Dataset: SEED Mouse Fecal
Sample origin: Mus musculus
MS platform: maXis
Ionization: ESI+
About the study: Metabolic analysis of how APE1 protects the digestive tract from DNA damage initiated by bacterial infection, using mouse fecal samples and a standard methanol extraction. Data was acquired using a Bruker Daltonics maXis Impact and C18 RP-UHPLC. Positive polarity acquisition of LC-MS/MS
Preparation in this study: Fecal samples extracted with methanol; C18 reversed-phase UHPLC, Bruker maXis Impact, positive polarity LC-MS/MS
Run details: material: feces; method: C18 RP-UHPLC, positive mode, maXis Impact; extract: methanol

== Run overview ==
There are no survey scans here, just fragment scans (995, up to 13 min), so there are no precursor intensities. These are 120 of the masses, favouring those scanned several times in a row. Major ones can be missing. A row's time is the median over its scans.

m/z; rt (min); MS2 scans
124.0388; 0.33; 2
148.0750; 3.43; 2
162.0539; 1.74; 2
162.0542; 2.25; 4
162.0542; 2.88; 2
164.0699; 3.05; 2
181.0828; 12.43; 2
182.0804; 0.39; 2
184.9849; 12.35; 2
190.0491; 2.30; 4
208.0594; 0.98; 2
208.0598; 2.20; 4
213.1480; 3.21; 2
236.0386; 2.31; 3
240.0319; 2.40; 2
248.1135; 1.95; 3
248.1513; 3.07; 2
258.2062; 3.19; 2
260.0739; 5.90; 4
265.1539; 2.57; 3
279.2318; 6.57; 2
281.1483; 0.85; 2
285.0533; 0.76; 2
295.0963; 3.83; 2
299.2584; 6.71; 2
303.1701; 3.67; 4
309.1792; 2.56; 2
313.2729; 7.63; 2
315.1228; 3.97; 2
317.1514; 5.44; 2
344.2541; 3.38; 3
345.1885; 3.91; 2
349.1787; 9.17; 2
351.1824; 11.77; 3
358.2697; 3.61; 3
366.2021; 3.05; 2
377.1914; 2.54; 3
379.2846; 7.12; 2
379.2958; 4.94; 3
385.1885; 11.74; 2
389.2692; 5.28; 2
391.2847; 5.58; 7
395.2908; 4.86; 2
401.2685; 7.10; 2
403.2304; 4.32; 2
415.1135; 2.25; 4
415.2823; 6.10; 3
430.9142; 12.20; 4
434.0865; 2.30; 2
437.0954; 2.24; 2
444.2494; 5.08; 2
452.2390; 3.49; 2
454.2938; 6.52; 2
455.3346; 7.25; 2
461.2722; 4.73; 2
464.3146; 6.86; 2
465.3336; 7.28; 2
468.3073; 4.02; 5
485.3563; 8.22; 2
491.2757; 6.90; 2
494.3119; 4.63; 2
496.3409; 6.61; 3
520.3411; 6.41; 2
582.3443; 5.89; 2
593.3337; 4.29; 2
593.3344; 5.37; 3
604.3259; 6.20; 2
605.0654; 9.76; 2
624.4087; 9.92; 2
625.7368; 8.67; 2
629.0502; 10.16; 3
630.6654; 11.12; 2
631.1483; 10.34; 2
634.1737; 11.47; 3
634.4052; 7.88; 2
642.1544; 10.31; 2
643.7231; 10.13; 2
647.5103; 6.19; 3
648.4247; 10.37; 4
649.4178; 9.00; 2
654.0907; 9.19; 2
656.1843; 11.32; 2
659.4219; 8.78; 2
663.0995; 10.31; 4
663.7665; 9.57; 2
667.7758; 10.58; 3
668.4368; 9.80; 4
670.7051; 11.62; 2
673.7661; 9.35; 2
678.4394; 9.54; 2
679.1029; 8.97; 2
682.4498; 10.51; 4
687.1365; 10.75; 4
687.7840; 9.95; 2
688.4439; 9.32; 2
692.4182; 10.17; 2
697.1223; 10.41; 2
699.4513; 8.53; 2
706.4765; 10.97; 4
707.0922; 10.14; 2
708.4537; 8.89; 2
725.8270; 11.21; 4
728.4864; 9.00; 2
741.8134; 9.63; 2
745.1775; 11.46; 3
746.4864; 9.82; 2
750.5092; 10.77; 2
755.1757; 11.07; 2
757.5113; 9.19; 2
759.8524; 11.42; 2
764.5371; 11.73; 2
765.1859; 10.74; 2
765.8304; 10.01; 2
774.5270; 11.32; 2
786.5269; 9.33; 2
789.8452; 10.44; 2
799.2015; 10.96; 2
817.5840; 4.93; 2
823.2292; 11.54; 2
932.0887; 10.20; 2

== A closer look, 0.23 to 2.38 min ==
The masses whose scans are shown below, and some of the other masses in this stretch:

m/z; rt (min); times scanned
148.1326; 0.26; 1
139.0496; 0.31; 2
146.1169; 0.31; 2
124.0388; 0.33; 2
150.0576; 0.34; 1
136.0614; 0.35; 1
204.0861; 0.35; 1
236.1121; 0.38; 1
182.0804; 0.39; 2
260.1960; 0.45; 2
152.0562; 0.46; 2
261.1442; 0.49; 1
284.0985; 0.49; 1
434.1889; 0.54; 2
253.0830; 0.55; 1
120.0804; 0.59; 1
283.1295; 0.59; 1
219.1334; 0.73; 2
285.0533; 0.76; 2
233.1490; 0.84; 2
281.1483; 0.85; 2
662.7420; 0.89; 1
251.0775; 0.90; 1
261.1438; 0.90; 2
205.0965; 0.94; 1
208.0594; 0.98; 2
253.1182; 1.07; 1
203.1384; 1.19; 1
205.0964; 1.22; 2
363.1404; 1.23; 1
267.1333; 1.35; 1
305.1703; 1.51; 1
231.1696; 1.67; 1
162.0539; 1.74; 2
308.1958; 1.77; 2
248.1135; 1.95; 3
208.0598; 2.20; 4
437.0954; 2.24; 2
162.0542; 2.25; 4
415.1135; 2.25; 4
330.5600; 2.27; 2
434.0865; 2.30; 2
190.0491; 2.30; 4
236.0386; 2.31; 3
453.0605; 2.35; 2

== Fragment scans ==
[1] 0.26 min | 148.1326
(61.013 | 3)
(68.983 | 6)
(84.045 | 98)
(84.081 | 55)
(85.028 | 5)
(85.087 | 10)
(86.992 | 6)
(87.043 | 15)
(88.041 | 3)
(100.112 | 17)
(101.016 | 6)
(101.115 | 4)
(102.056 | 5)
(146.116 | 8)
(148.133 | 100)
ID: Tentative composition C7H18NO2+. This spectrum alone may not be enough to confirm it.

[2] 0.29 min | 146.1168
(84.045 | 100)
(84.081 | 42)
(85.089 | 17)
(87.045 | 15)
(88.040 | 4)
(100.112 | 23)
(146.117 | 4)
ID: Composition C7H16NO2+; not identified further.
Peaks:
146.117 C7H16NO2+ precursor
100.112 C6H14N+ (CH2O2 lost)
88.040 C3H6NO2+ (C4H10 lost)
87.045 C4H7O2+ (C3H9N lost)
84.081 C5H10N+ (C2H6O2 lost)
84.045 C4H6NO+

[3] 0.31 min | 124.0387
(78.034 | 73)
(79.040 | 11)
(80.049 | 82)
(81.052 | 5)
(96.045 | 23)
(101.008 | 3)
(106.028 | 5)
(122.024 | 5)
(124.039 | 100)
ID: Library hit: nicotinic acid; C6H5NO2; [M+H]+; OC(=O)c1cccnc1. Stereochemistry is not determined.
Peaks:
124.039 C6H6NO2+ precursor
106.028 C6H4NO+ (H2O lost)
96.045 C5H6NO+ (CO lost)
80.049 C5H6N+ (CO2 lost)
78.034 C5H4N+ (CH2O2 lost)

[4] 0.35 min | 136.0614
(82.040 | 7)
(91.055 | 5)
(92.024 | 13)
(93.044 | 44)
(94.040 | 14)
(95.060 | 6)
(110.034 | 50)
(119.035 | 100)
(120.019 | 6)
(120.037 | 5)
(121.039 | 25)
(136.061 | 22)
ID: Composition C5H6N5+; not identified further.
Peaks:
136.061 C5H6N5+ precursor
119.035 C5H3N4+ (NH3 lost)
94.040 C4H4N3+ (CH2N2 lost)
92.024 C4H2N3+ (CH4N2 lost)
82.040 C3H4N3+ (C2H2N2 lost)

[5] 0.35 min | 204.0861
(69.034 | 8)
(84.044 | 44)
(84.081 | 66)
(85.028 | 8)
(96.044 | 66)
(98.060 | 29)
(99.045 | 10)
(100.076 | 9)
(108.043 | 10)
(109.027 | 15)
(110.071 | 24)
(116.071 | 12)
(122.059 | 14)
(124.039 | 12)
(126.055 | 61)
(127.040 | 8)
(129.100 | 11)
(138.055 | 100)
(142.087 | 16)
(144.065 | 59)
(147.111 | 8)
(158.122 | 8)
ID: Composition C8H14NO5+; not identified further.
Peaks:
144.065 C6H10NO3+ (C2H4O2 lost)
142.087 C7H12NO2+ (CH2O3 lost)
138.055 C7H8NO2+
126.055 C6H8NO2+ (C2H6O3 lost)
124.039 C6H6NO2+
122.059 C7H8NO+
116.071 C5H10NO2+ (C3H4O3 lost)
109.027 C6H5O2+
108.043 C6H6NO+
100.076 C5H10NO+
98.060 C5H8NO+
96.044 C5H6NO+
85.028 C4H5O2+
84.081 C5H10N+
84.044 C4H6NO+
69.034 C4H5O+

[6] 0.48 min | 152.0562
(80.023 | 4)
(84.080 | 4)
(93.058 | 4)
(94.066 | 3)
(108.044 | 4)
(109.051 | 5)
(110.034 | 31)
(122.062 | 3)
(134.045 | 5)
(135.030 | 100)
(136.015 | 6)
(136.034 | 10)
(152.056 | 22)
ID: Composition C5H6N5O+; not identified further.
Peaks:
152.056 C5H6N5O+ precursor
135.030 C5H3N4O+ (NH3 lost)
134.045 C5H4N5+ (H2O lost)
110.034 C4H4N3O+ (CH2N2 lost)
109.051 C4H5N4+ (HNCO lost)

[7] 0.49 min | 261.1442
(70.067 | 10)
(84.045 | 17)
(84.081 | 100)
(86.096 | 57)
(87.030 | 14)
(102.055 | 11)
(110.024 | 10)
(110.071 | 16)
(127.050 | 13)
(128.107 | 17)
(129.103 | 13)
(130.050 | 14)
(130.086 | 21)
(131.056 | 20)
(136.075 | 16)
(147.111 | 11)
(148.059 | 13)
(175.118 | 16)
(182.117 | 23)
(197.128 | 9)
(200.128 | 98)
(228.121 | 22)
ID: C11H21N2O5+; most likely C11H20N2O5 as [M+H]+. No structure assigned. Class: Carboxylic acids and derivatives.
Peaks:
200.128 C10H18NO3+ (CH3NO2 lost)
197.128 C10H17N2O2+ (CH2O2 + H2O lost)
182.117 C10H16NO2+ (CH5NO3 lost)
148.059 C5H10NO4+
136.075 C8H10NO+
130.086 C6H12NO2+
130.050 C5H8NO3+
129.103 C6H13N2O+
128.107 C7H14NO+
127.050 C5H7N2O2+
110.024 C5H4NO2+
102.055 C4H8NO2+
86.096 C5H12N+
84.081 C5H10N+
84.045 C4H6NO+

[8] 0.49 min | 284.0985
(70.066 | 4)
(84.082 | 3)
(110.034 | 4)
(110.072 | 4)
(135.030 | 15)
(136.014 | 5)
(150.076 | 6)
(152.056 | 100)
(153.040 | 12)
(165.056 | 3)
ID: C10H14N5O5+; most likely C10H13N5O5 as [M+H]+. No structure assigned.
Chance of each structure for C10H13N5O5 [M+H]+:
Guanosine, Nc1nc2c(ncn2C2OC(CO)C(O)C2O)c(=O)[nH]1 0.42
other 0.58
Peaks:
153.040 C5H5N4O2+
152.056 C5H6N5O+
135.030 C5H3N4O+
110.072 C5H8N3+

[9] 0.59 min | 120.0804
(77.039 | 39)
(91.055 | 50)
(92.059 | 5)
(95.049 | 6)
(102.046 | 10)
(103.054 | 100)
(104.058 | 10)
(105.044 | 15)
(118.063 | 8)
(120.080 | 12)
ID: Composition C8H10N+; not identified further.
Peaks:
120.080 C8H10N+ precursor
103.054 C8H7+ (NH3 lost)
91.055 C7H7+ (CH3N lost)
77.039 C6H5+ (C2H5N lost)

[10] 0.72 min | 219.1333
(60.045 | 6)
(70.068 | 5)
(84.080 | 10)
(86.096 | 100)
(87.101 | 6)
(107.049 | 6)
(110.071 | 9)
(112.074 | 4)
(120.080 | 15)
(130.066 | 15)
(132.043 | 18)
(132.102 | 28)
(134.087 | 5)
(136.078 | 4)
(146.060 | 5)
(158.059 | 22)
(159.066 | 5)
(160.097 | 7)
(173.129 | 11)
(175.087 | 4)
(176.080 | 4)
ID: C9H19N2O4+; most likely C9H18N2O4 as [M+H]+. No structure assigned. Class: Carboxylic acids and derivatives.
Chance of each structure for C9H18N2O4 [M+H]+:
Serylleucine, CC(C)CC(NC(=O)C(N)CO)C(=O)O 0.19
Ser-Ile, CCC(C)C(NC(=O)C(N)CO)C(=O)O 0.06
Leu-Ser, CC(C)CC(N)C(=O)NC(CO)C(=O)O 0.03
other 0.72
Peaks:
173.129 C8H17N2O2+ (CH2O2 lost)
160.097 C7H14NO3+ (C2H5NO lost)
159.066 C7H11O4+ (C2H8N2 lost)
132.102 C6H14NO2+ (C3H5NO2 lost)
130.066 C9H8N+
120.080 C8H10N+
107.049 C7H7O+
86.096 C5H12N+
84.080 C5H10N+
60.045 C2H6NO+

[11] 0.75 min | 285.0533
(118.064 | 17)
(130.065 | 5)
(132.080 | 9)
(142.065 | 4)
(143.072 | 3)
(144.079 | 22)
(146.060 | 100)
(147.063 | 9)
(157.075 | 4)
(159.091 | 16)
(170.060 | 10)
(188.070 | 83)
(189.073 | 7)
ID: [M+H]+ of C11H12N2O5S, probably 3-(1H-indol-3-yl)-2-(sulfoamino)propanoic acid, O=C(O)C(Cc1c[nH]c2ccccc12)NS(=O)(=O)O.
Chance of each structure for C11H12N2O5S [M+H]+:
3-(1H-indol-3-yl)-2-(sulfoamino)propanoic acid, O=C(O)C(Cc1c[nH]c2ccccc12)NS(=O)(=O)O 0.73
other 0.27
Peaks:
188.070 C11H10NO2+ (H3NO3S lost)
159.091 C10H11N2+ tryptophan immonium
157.075 C10H9N2+
146.060 C9H8NO+
142.065 C10H8N+
132.080 C9H10N+
130.065 C9H8N+ indolylmethyl (quinolinium)
118.064 C8H8N+

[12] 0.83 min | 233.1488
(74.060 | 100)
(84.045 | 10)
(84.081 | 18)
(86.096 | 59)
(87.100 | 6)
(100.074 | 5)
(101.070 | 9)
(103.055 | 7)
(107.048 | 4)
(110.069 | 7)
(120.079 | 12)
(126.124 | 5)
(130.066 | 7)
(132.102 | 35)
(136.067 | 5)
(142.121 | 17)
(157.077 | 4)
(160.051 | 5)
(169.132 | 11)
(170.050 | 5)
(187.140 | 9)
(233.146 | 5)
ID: C10H20N2O4, [M+H]+: Threonylleucine or an isomer (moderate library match). CC(C)CC(NC(=O)C(N)C(C)O)C(=O)O Could also be Thr-Ile (CCC(C)C(NC(=O)C(N)C(C)O)C(=O)O).
Peaks:
169.132 C9H17N2O+ (CH2O2 + H2O lost)
142.121 C8H16NO+ (C2H5NO3 lost)
132.102 C6H14NO2+
101.070 C4H9N2O+
86.096 C5H12N+
84.081 C5H10N+
84.045 C4H6NO+
74.060 C3H8NO+

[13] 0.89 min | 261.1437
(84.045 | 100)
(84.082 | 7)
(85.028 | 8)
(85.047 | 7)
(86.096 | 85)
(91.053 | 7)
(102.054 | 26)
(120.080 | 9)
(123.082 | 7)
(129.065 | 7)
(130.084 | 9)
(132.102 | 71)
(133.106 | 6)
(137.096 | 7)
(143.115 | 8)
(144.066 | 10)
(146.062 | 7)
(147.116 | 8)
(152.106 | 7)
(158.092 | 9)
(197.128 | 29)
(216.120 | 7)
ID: C11H21N2O5+; most likely C11H20N2O5 as [M+H]+. No structure assigned.
Chance of each structure for C11H20N2O5 [M+H]+:
Glu-Leu, CC(C)CC(NC(=O)C(N)CCC(=O)O)C(=O)O 0.50
glutamylisoleucine, CCC(C)C(NC(=O)C(N)CCC(=O)O)C(=O)O 0.04
other 0.46
Peaks:
197.128 C10H17N2O2+ (CH2O2 + H2O lost)
152.106 C9H14NO+
144.066 C6H10NO3+
137.096 C9H13O+
132.102 C6H14NO2+
129.065 C5H9N2O2+
120.080 C8H10N+
102.054 C4H8NO2+
91.053 C7H7+
86.096 C5H12N+
85.028 C4H5O2+
84.045 C4H6NO+

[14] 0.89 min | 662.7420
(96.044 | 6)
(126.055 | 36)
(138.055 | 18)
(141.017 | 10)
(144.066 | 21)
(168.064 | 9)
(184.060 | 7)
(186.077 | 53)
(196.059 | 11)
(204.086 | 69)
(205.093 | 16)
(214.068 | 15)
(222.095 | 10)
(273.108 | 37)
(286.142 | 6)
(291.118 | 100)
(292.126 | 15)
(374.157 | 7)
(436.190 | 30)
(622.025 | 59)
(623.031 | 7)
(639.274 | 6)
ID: Low-mass fragments fit 144.066 C6H10NO3+, 138.055 C7H8NO2+. No confident formula. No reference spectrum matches.

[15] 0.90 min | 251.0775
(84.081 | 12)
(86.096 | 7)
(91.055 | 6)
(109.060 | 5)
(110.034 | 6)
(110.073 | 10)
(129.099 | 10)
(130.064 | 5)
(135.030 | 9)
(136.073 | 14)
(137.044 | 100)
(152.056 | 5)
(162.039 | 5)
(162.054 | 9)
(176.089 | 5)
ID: Composition C10H11N4O4+; not identified further.
Chance of each structure:
Inosine, O=c1nc[nH]c2c1ncn2C1OC(CO)C(O)C1O as [M+H-H2O]+ 0.19
O=c1[nH]cnc2c1ncn2C1C=C(O)C(CO)O1 as [M+H]+ (in silico) 0.06
other 0.75
Peaks:
162.054 C9H8NO2+ (CH3N3O2 lost)
137.044 C5H5N4O+
136.073 C6H8N4+•
135.030 C5H3N4O+
130.064 C9H8N+
110.034 C4H4N3O+
91.055 C7H7+

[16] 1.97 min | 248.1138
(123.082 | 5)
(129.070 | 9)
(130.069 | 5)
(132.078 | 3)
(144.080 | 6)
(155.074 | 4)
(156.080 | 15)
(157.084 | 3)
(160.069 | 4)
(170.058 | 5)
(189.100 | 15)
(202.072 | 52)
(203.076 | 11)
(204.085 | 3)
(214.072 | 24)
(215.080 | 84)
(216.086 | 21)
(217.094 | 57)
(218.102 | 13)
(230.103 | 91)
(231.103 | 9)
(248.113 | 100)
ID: C11H14N5O2+; most likely C11H13N5O2 as [M+H]+. No structure assigned.
Chance of each structure for C11H13N5O2 [M+H]+:
CC(CO)c1cn2c3nc[nH]c3c(=O)n(C)c2n1 (in silico) 0.14
other 0.86
Peaks:
248.113 C11H14N5O2+ precursor
230.103 C11H12N5O+ (H2O lost)
218.102 C10H12N5O+ (CH2O lost)
215.080 C10H9N5O+•
214.072 C10H8N5O+
202.072 C9H8N5O+ (C2H6O lost)
189.100 C9H11N5+•

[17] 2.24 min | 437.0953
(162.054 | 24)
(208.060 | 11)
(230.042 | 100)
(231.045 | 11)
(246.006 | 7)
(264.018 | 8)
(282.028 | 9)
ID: Tentative composition C20H18N2NaO8+.
Peaks:
230.042 C10H9NNaO4+
208.060 C10H10NO4+
162.054 C9H8NO2+

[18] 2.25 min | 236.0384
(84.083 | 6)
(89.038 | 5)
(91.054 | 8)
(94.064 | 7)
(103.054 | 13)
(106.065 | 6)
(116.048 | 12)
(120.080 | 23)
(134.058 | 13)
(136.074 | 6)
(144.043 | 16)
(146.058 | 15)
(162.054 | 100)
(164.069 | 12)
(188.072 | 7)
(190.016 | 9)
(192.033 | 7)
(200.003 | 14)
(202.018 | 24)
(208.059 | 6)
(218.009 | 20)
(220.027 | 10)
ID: Formula candidates: C11H10NO3S+ 0.64. Top candidate: [M+H]+ of C11H9NO3S. If C11H10NO3S+: assigned ions: 164.069 C9H10NO2+, 162.054 C9H8NO2+, 146.058 C9H8NO+, 144.043 C9H6NO+, 134.058 C8H8NO+, 120.080 C8H10N+, 116.048 C8H6N+, 106.065 C7H8N+, 103.054 C8H7+, 91.054 C7H7+, 89.038 C7H5+. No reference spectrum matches.

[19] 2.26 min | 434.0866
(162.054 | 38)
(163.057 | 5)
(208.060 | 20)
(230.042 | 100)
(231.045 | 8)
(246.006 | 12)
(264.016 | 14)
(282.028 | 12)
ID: Formula candidates: C15H20N3O10S+ 0.33. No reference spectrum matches.

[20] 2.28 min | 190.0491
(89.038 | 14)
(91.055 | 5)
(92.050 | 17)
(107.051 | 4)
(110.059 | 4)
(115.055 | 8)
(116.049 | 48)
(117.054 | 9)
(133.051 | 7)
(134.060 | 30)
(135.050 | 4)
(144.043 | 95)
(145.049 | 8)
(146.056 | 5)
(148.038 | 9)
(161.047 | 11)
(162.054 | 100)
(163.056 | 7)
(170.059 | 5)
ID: [M+H]+ of C10H7NO3; best candidate, uncertain: Kynurenic acid, O=C(O)c1cc(=O)c2ccccc2[nH]1. Class: Quinolines and derivatives.
Chance of each structure for C10H7NO3 [M+H]+:
Kynurenic acid, O=C(O)c1cc(=O)c2ccccc2[nH]1 0.67
8-hydroxy-2-quinolinecarboxylic acid, O=C(O)c1ccc2cccc(O)c2n1 0.05
other 0.28
Peaks:
162.054 C9H8NO2+ (CO lost)
161.047 C9H7NO2+•
148.038 C8H6NO2+ (C2H2O lost)
144.043 C9H6NO+ (CH2O2 lost)
134.060 C8H8NO+ (C2O2 lost)
116.049 C8H6N+ (C2H2O3 lost)
92.050 C6H6N+ (C4H2O3 lost)
91.055 C7H7+ (C3HNO3 lost)
89.038 C7H5+

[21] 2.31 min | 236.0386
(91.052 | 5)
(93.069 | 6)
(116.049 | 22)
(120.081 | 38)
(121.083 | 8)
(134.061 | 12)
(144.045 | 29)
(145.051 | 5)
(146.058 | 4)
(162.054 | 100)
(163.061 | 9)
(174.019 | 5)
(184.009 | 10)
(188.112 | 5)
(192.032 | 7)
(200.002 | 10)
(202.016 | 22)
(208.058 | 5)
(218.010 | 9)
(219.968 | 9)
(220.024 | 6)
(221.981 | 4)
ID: Formula candidates: C11H10NO3S+ 0.75. Top candidate: [M+H]+ of C11H9NO3S. If C11H10NO3S+: fragment formulas: 162.054 C9H8NO2+, 144.045 C9H6NO+, 134.061 C8H8NO+, 120.081 C8H10N+, 116.049 C8H6N+. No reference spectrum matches.

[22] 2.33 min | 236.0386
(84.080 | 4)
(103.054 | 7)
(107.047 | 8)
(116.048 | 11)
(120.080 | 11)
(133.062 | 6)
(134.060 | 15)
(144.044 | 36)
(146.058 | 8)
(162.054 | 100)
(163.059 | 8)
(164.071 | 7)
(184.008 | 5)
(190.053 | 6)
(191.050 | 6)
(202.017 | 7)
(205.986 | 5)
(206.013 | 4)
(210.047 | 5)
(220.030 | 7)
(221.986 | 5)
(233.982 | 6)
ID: Formula candidates: C11H10NO3S+ 0.69. Top candidate: [M+H]+ of C11H9NO3S. If C11H10NO3S+: assigned ions: 164.071 C9H10NO2+, 162.054 C9H8NO2+, 144.044 C9H6NO+, 134.060 C8H8NO+, 120.080 C8H10N+, 103.054 C8H7+. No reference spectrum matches.

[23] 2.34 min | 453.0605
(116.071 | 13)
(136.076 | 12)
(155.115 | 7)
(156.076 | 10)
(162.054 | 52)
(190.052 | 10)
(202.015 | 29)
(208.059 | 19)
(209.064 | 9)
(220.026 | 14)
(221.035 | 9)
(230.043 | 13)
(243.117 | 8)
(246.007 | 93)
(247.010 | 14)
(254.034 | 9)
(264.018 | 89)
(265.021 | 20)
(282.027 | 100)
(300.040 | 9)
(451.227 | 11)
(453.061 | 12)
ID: Low-mass fragments fit 136.076 C8H10NO+, 116.071 C5H10NO2+. Formula candidates: C18H17N2O10S+ 0.30. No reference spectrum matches.

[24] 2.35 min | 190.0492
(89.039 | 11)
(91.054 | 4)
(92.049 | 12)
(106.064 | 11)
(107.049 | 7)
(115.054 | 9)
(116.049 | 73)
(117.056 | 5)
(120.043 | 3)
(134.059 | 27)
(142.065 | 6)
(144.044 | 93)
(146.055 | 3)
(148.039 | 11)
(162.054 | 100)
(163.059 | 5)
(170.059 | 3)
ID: [M+H]+ of C10H7NO3; best candidate, uncertain: Kynurenic acid, O=C(O)c1cc(=O)c2ccccc2[nH]1. Class: Quinolines and derivatives.
Chance of each structure for C10H7NO3 [M+H]+:
Kynurenic acid, O=C(O)c1cc(=O)c2ccccc2[nH]1 0.67
8-hydroxy-2-quinolinecarboxylic acid, O=C(O)c1ccc2cccc(O)c2n1 0.05
other 0.28
Peaks:
162.054 C9H8NO2+ (CO lost)
148.039 C8H6NO2+ (C2H2O lost)
144.044 C9H6NO+ (CH2O2 lost)
134.059 C8H8NO+ (C2O2 lost)
116.049 C8H6N+ (C2H2O3 lost)
115.054 C9H7+ (CHNO3 lost)
107.049 C7H7O+ (C3HNO2 lost)
106.064 C7H8N+ (C3O3 lost)
92.049 C6H6N+ (C4H2O3 lost)
89.039 C7H5+

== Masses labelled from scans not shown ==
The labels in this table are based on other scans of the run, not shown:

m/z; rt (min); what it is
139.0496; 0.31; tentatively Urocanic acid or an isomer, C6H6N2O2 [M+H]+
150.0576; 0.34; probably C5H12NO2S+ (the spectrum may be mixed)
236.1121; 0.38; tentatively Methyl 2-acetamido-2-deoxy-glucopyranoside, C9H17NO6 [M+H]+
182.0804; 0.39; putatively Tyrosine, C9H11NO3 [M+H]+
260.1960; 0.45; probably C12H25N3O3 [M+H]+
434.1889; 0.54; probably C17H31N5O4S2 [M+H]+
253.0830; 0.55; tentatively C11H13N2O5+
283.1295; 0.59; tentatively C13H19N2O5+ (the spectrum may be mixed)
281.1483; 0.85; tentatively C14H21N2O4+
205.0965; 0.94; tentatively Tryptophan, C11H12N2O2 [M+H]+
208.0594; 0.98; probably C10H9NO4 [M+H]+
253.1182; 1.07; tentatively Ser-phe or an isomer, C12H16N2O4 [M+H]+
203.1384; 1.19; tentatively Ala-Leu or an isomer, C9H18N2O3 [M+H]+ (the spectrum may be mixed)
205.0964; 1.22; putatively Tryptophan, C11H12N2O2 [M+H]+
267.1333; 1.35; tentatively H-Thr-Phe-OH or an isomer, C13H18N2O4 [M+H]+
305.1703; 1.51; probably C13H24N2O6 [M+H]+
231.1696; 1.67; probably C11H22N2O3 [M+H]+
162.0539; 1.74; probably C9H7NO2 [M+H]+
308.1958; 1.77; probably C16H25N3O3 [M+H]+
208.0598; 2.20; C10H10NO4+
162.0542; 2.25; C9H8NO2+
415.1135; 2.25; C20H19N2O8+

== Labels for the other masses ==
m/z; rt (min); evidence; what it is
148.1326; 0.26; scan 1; tentatively C7H18NO2+
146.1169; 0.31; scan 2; C7H16NO2+
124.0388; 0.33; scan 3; putatively nicotinic acid, C6H5NO2 [M+H]+
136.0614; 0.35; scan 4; C5H6N5+
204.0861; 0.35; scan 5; C8H14NO5+
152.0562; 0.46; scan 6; C5H6N5O+
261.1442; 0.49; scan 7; probably C11H20N2O5 [M+H]+
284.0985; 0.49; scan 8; probably C10H13N5O5 [M+H]+
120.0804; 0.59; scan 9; C8H10N+
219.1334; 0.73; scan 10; probably C9H18N2O4 [M+H]+
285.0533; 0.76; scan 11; likely 3-(1H-indol-3-yl)-2-(sulfoamino)propanoic acid, C11H12N2O5S [M+H]+
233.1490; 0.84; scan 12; tentatively Threonylleucine or an isomer, C10H20N2O4 [M+H]+
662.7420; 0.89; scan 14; unassigned
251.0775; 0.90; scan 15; C10H11N4O4+
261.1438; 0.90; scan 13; probably C11H20N2O5 [M+H]+
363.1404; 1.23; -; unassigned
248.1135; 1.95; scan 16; probably C11H13N5O2 [M+H]+
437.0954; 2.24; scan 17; tentatively C20H18N2NaO8+
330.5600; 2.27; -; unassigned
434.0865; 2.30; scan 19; unassigned
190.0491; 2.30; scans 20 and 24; tentatively Kynurenic acid, C10H7NO3 [M+H]+
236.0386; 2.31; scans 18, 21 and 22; unassigned
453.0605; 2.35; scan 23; unassigned